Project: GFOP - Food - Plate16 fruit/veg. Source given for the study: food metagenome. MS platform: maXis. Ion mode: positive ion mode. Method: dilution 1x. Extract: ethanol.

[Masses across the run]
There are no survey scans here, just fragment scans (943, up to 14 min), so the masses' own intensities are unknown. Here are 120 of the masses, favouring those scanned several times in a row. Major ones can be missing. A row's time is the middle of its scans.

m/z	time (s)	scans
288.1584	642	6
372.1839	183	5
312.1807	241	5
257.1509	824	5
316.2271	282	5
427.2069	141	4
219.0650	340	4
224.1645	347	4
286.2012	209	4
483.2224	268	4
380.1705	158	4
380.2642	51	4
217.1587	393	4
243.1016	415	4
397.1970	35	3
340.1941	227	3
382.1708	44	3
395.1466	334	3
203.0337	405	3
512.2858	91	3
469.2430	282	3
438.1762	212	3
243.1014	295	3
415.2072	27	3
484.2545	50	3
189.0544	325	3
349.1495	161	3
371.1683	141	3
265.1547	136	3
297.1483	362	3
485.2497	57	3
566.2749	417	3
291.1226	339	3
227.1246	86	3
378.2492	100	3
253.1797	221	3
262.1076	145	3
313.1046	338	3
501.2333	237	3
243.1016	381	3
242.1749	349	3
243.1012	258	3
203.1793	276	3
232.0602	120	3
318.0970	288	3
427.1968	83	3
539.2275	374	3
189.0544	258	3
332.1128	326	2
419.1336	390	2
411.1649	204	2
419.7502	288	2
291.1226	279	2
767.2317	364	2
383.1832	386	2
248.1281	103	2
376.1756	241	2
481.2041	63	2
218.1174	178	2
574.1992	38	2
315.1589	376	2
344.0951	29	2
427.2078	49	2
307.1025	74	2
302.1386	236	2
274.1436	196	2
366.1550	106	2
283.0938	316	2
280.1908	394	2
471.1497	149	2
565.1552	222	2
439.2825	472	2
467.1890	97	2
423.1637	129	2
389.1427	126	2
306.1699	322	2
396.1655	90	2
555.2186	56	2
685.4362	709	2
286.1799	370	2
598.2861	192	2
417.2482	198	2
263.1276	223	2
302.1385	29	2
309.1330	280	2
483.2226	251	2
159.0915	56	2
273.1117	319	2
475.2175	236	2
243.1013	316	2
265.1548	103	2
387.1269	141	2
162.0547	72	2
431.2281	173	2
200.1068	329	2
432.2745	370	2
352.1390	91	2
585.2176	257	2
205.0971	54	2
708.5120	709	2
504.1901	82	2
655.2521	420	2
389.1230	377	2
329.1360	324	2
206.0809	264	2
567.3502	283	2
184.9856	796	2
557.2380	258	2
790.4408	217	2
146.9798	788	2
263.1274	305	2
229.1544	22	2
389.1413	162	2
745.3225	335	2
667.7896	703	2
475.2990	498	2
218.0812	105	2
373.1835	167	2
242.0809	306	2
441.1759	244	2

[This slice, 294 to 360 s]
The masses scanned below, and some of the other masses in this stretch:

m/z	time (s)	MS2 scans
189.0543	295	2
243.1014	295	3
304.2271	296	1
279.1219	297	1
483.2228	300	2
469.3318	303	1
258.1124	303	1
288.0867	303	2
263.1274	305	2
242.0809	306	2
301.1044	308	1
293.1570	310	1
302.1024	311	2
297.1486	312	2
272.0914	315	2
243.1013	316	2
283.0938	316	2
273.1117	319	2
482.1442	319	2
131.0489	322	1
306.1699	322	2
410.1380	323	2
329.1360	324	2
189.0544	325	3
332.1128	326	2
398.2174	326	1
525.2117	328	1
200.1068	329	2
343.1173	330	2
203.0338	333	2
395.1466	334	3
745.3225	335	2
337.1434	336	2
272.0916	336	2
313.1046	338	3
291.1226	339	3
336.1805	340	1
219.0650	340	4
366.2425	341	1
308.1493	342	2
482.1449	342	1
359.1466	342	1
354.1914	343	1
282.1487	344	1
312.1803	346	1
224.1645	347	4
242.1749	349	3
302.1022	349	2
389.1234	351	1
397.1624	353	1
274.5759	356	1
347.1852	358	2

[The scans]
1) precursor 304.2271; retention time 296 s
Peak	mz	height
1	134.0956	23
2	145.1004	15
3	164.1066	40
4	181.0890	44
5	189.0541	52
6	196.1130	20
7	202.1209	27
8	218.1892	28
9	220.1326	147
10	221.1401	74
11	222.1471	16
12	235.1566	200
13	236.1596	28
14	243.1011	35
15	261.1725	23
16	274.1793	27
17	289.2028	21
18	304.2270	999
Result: Composition C19H30NO2+; not identified further. Estimated probability 0.93.
Assigned peaks: 304.2270: precursor; 289.2028: C18H27NO2+•; 274.1793: C17H24NO2+; 261.1725: C16H23NO2+•; 235.1566: C14H21NO2+•; 220.1326: C13H18NO2+; 218.1892: C15H24N+; 164.1066: C10H14NO+; 145.1004: C11H13+; 134.0956: C9H12N+

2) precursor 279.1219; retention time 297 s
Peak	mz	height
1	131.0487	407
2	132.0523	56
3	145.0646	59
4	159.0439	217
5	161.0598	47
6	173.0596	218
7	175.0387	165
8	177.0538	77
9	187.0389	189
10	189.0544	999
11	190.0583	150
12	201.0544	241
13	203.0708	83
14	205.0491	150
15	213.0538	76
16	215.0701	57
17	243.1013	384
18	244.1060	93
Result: Likely formula C15H18O5 ([M+H]+, ion C15H19O5+). Estimated probability 0.95. Class: Coumarins and derivatives.
Assigned peaks: 243.1013: C15H15O3+; 215.0701: C13H11O3+; 213.0538: C13H9O3+; 205.0491: C11H9O4+; 203.0708: C12H11O3+; 201.0544: C12H9O3+; 189.0544: C11H9O3+; 177.0538: C10H9O3+; 175.0387: C10H7O3+; 173.0596: C11H9O2+; 161.0598: C10H9O2+; 159.0439: C10H7O2+; 145.0646: C10H9O+; 131.0487: C9H7O+

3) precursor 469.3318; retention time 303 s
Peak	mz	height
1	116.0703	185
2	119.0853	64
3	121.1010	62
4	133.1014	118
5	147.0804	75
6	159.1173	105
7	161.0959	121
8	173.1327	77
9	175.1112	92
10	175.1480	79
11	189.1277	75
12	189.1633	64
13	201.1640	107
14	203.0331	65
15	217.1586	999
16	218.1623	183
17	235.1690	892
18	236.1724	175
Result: Ion formula probably C30H45O4+. Estimated probability 0.85.
Assigned peaks: 235.1690: C15H23O2+; 217.1586: C15H21O+; 203.0331: C11H7O4+; 201.1640: C15H21+; 189.1633: C14H21+; 189.1277: C13H17O+; 175.1480: C13H19+; 175.1112: C12H15O+; 173.1327: C13H17+; 161.0959: C11H13O+; 159.1173: C12H15+; 147.0804: C10H11O+; 133.1014: C10H13+; 121.1010: C9H13+; 119.0853: C9H11+

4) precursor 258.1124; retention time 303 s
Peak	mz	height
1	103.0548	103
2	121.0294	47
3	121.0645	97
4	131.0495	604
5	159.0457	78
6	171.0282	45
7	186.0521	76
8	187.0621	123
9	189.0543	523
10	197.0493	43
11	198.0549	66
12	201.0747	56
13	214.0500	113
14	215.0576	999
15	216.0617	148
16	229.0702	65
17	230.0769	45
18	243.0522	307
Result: Likely formula C15H15NO3 ([M+H]+, ion C15H16NO3+). Estimated probability 0.90.
Assigned peaks: 215.0576: C12H9NO3+•; 214.0500: C12H8NO3+; 198.0549: C12H8NO2+; 189.0543: C11H9O3+; 187.0621: C11H9NO2+•; 131.0495: C9H7O+; 121.0645: C8H9O+; 103.0548: C8H7+

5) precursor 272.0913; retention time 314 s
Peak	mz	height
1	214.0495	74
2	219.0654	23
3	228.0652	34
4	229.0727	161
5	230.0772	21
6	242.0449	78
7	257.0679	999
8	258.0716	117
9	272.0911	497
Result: Likely formula C15H13NO4 ([M+H]+, ion C15H14NO4+). Estimated probability 0.99.
Assigned peaks: 272.0911: precursor; 257.0679: C14H11NO4+•; 242.0449: C13H8NO4+; 229.0727: C13H11NO3+•; 214.0495: C12H8NO3+

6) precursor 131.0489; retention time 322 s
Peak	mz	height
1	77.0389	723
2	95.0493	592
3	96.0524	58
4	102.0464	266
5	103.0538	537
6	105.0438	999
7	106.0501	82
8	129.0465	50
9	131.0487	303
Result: Composition C9H7O+; not identified further.

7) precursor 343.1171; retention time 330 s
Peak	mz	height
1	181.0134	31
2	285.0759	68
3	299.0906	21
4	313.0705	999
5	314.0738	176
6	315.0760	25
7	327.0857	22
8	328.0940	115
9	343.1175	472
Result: C19H18O6, seen as [M+H]+. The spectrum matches 6-Demethoxytangeretin, COc1ccc(-c2cc(=O)c3c(OC)cc(OC)c(OC)c3o2)cc1 (MSI level 2).
Assigned peaks: 343.1175: precursor; 328.0940: C18H16O6+•; 327.0857: C18H15O6+; 313.0705: C17H13O6+; 299.0906: C17H15O5+; 285.0759: C16H13O5+; 181.0134: C8H5O5+

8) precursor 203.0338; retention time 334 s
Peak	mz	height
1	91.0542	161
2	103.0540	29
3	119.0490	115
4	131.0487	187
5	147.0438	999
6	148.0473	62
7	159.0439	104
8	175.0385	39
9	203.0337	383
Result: Composition C11H7O4+; not identified further. Estimated probability 1.00. Class: Coumarins and derivatives.
Assigned peaks: 203.0337: precursor; 159.0439: C10H7O2+; 147.0438: C9H7O2+; 131.0487: C9H7O+; 119.0490: C8H7O+

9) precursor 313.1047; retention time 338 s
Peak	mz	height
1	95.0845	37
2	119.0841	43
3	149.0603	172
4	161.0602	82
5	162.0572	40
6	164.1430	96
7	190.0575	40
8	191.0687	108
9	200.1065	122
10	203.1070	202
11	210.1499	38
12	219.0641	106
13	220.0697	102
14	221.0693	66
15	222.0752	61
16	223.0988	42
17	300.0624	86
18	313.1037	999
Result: Composition C16H18NaO5+; not identified further. A better scan would help confirm this.

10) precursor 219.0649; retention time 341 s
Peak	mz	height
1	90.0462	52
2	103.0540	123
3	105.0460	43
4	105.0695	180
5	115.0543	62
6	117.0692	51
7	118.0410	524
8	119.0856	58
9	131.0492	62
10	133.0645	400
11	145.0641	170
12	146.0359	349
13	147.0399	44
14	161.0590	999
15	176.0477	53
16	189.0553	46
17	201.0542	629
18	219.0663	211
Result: Composition C12H11O4+; not identified further. Estimated probability 1.00.
Assigned peaks: 219.0663: precursor; 201.0542: C12H9O3+; 189.0553: C11H9O3+; 161.0590: C10H9O2+; 146.0359: C9H6O2+•; 145.0641: C10H9O+; 133.0645: C9H9O+; 131.0492: C9H7O+; 119.0856: C9H11+; 118.0410: C8H6O+•; 117.0692: C9H9+; 115.0543: C9H7+; 105.0695: C8H9+; 103.0540: C8H7+

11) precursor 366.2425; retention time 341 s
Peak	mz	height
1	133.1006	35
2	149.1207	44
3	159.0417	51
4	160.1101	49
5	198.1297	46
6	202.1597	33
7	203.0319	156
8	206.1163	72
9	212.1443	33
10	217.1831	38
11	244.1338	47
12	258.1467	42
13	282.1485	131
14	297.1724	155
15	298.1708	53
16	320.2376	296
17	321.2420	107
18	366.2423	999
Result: Likely formula C24H31NO2 ([M+H]+, ion C24H32NO2+). Estimated probability 0.91.
Assigned peaks: 366.2423: precursor; 320.2376: C23H30N+; 298.1708: C23H22+•; 297.1724: C19H23NO2+•; 282.1485: C18H20NO2+; 244.1338: C15H18NO2+; 217.1831: C15H23N+•; 206.1163: C12H16NO2+; 202.1597: C14H20N+; 149.1207: C10H15N+•; 133.1006: C10H13+

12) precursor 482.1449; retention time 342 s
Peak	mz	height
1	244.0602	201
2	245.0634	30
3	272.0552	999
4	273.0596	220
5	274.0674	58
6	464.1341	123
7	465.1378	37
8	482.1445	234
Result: Likely formula C25H23NO9 ([M+H]+, ion C25H24NO9+). Estimated probability 0.97. Class: Benzodioxanes.
Assigned peaks: 482.1445: precursor; 464.1341: C25H22NO8+; 272.0552: C14H10NO5+; 244.0602: C13H10NO4+

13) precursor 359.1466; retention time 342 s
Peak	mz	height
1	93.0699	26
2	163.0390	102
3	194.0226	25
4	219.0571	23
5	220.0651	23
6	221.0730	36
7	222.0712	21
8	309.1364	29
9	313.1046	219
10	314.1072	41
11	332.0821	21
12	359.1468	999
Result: Likely formula C18H24O6 ([M+Na]+, ion C18H24NaO6+). Estimated probability 0.92. Class: Coumarins and derivatives. Another ion of the same compound would help confirm this.
Assigned peaks: 359.1468: precursor; 313.1046: C16H18NaO5+; 163.0390: C9H7O3+; 93.0699: C7H9+

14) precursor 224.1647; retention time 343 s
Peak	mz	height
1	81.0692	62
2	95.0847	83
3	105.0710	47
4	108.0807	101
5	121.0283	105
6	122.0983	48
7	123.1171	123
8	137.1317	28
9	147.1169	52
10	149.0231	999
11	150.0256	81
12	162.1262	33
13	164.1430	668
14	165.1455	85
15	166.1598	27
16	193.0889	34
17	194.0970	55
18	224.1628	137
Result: Likely formula C13H21NO2 ([M+H]+, ion C13H22NO2+).

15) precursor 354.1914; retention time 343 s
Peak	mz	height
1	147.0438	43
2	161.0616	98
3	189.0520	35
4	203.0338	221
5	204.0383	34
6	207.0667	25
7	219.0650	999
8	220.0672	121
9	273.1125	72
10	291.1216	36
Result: Elutes with scan 13, and together they fit one molecule, C18H24O6, as [M+Na]+ there and [M+NH4]+ here. That would make the ion C18H28NO6+.

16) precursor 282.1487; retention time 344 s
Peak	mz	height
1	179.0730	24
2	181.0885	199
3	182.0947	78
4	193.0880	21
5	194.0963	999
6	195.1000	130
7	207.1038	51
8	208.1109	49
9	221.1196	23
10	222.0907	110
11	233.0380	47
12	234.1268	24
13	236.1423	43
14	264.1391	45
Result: Composition C18H20NO2+; not identified further. Estimated probability 1.00.
Assigned peaks: 236.1423: C17H18N+; 222.0907: C15H12NO+; 208.1109: C15H14N+; 194.0963: C14H12N+; 181.0885: C13H11N+•

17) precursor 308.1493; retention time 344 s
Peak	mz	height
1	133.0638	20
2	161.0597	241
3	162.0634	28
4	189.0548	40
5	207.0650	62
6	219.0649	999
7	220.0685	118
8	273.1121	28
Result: Composition C16H22NO5+; not identified further. Estimated probability 1.00.
Assigned peaks: 219.0649: C12H11O4+; 207.0650: C11H11O4+; 161.0597: C10H9O2+

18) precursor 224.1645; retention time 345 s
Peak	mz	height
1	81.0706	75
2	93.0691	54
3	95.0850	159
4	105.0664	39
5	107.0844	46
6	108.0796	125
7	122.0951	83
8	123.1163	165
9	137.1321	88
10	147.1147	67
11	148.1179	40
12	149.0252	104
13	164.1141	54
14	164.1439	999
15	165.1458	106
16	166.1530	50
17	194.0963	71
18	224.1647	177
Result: Likely formula C13H21NO2 ([M+H]+, ion C13H22NO2+). A better scan would help confirm this. Estimated probability 0.78.
Assigned peaks: 224.1647: precursor; 164.1439: C11H18N+; 137.1321: C10H17+; 123.1163: C9H15+; 107.0844: C8H11+; 95.0850: C7H11+; 93.0691: C7H9+; 81.0706: C6H9+

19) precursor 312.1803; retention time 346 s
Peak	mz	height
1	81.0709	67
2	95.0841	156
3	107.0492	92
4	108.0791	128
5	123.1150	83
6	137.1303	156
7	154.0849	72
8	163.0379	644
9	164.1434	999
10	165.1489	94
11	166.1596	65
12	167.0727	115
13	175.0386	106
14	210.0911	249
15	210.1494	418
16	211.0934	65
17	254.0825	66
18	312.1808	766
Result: Ion formula probably C16H26NO5+. Estimated probability 0.79.
Assigned peaks: 312.1808: precursor; 210.1494: C12H20NO2+; 210.0911: C14H12NO+; 167.0727: C12H9N+•; 166.1596: C11H20N+; 164.1434: C11H18N+; 163.0379: C9H7O3+; 107.0492: C7H7O+

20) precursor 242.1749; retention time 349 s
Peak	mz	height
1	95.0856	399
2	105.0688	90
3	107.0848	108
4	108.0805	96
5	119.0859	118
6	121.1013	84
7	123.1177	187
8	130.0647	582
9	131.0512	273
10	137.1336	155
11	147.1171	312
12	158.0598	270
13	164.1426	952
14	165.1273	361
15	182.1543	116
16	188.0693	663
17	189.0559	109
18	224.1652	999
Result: Likely formula C13H23NO3 ([M+H]+, ion C13H24NO3+). Estimated probability 0.73.
Assigned peaks: 182.1543: C11H20NO+; 165.1273: C11H17O+; 164.1426: C11H18N+; 147.1171: C11H15+; 130.0647: C9H8N+; 121.1013: C9H13+; 119.0859: C9H11+; 108.0805: C7H10N+; 107.0848: C8H11+; 105.0688: C8H9+; 95.0856: C7H11+

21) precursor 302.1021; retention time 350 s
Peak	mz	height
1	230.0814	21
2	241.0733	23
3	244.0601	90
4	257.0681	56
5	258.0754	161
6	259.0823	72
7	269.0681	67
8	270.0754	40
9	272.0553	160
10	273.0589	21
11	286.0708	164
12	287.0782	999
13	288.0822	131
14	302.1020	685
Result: Likely formula C16H15NO5 ([M+H]+, ion C16H16NO5+). Estimated probability 1.00. Class: Quinolines and derivatives.
Ranked candidates for C16H15NO5 [M+H]+: 32% Citpressine I, COc1cc(O)c2c(=O)c3ccc(O)c(OC)c3n(C)c2c1; 9% grandisine I, COc1cc(O)c2c(=O)c3ccc(OC)c(O)c3n(C)c2c1; 59% something else
Assigned peaks: 302.1020: precursor; 287.0782: C15H13NO5+•; 286.0708: C15H12NO5+; 272.0553: C14H10NO5+; 270.0754: C15H12NO4+; 258.0754: C14H12NO4+; 244.0601: C13H10NO4+

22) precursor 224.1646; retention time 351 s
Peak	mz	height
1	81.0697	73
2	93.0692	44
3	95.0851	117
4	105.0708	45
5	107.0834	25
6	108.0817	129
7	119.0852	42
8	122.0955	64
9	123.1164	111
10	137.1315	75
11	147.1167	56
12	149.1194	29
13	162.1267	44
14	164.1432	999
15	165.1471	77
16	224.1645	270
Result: Elutes with scan 20, and together they fit one molecule, C13H23NO3, as [M+H]+ there and [M+H-H2O]+ here. So this ion is probably C13H22NO2+.
Assigned peaks: 224.1645: precursor; 164.1432: C11H18N+; 162.1267: C11H16N+; 147.1167: C11H15+; 137.1315: C10H17+; 123.1164: C9H15+; 122.0955: C8H12N+; 119.0852: C9H11+; 95.0851: C7H11+; 93.0692: C7H9+; 81.0697: C6H9+

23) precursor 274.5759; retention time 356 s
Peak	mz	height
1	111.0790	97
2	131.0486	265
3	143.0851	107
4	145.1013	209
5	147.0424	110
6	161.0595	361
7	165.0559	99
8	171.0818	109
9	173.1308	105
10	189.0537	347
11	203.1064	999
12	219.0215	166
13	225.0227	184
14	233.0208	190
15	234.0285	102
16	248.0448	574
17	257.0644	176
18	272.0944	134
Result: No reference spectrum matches. No confident formula.

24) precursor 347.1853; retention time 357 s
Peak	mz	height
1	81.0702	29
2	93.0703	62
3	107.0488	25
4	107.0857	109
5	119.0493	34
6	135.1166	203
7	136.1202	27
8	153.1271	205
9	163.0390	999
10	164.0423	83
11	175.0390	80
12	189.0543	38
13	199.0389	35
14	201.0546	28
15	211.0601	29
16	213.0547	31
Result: Likely formula C20H26O5 ([M+H]+, ion C20H27O5+). Estimated probability 0.98.
Ranked candidates for C20H26O5 [M+H]+: 46% COC(C)(C)C(O)CCC(C)=CCOc1ccc2ccc(=O)oc2c1; 54% something else
Assigned peaks: 175.0390: C10H7O3+; 163.0390: C9H7O3+; 153.1271: C10H17O+; 135.1166: C10H15+; 107.0857: C8H11+; 93.0703: C7H9+

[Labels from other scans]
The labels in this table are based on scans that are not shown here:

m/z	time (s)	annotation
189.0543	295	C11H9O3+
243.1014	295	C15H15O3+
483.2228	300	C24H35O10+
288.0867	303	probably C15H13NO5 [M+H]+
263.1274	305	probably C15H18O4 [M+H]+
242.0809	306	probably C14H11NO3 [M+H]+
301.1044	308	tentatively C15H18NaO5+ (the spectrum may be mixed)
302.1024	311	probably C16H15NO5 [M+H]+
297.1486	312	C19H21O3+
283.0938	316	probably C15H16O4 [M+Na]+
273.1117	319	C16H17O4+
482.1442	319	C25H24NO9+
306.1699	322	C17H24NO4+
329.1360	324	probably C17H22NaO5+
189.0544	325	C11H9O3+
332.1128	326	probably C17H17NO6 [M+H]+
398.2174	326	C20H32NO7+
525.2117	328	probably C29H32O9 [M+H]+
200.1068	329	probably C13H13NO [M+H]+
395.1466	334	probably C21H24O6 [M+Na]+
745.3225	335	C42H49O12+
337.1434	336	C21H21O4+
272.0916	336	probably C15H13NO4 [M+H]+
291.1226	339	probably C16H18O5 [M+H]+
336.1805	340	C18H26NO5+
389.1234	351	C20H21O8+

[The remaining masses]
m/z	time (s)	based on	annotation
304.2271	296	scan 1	C19H30NO2+
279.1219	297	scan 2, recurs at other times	probably C15H18O5 [M+H]+ (perhaps background, or a peak's tail)
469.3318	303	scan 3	tentatively C30H45O4+
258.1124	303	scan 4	probably C15H15NO3 [M+H]+
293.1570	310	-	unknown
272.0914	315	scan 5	probably C15H13NO4 [M+H]+
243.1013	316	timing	probably [M+H-H2O]+ of the molecule that gives 283.0938 (C15H16O4)
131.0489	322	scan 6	probably C9H7O+
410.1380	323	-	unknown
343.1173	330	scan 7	putatively 6-Demethoxytangeretin, C19H18O6 [M+H]+
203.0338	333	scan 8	C11H7O4+
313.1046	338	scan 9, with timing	probably [M+Na]+ of the molecule that gives 291.1226 (C16H18O5)
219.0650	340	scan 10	C12H11O4+
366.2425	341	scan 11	probably C24H31NO2 [M+H]+
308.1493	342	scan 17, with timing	probably [M+NH4]+ of the molecule that gives 291.1226 (C16H18O5)
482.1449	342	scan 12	probably C25H23NO9 [M+H]+
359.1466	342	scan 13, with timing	probably [M+Na]+ of the molecule that gives 354.1914 (C18H24O6)
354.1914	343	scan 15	probably C18H24O6 [M+NH4]+ (the spectrum may be mixed)
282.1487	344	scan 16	C18H20NO2+
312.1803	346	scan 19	tentatively C16H26NO5+
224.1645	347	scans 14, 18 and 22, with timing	probably [M+H-H2O]+ of the molecule that gives 242.1749 (C13H23NO3)
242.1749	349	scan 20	probably C13H23NO3 [M+H]+
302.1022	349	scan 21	probably C16H15NO5 [M+H]+
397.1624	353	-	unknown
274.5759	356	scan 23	unknown
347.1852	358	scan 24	probably C20H26O5 [M+H]+

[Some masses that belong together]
- At 316 s, 2 masses probably come from one molecule, C15H16O4: 283.0938 [M+Na]+ and 243.1013 [M+H-H2O]+.
- At 339 s, 3 masses probably come from one molecule, C16H18O5: 291.1226 [M+H]+, 313.1046 [M+Na]+ and 308.1493 [M+NH4]+.
- At 343 s, 2 masses probably come from one molecule, C18H24O6: 354.1914 [M+NH4]+ and 359.1466 [M+Na]+.
- At 349 s, 2 masses probably come from one molecule, C13H23NO3: 242.1749 [M+H]+ and 224.1645 [M+H-H2O]+.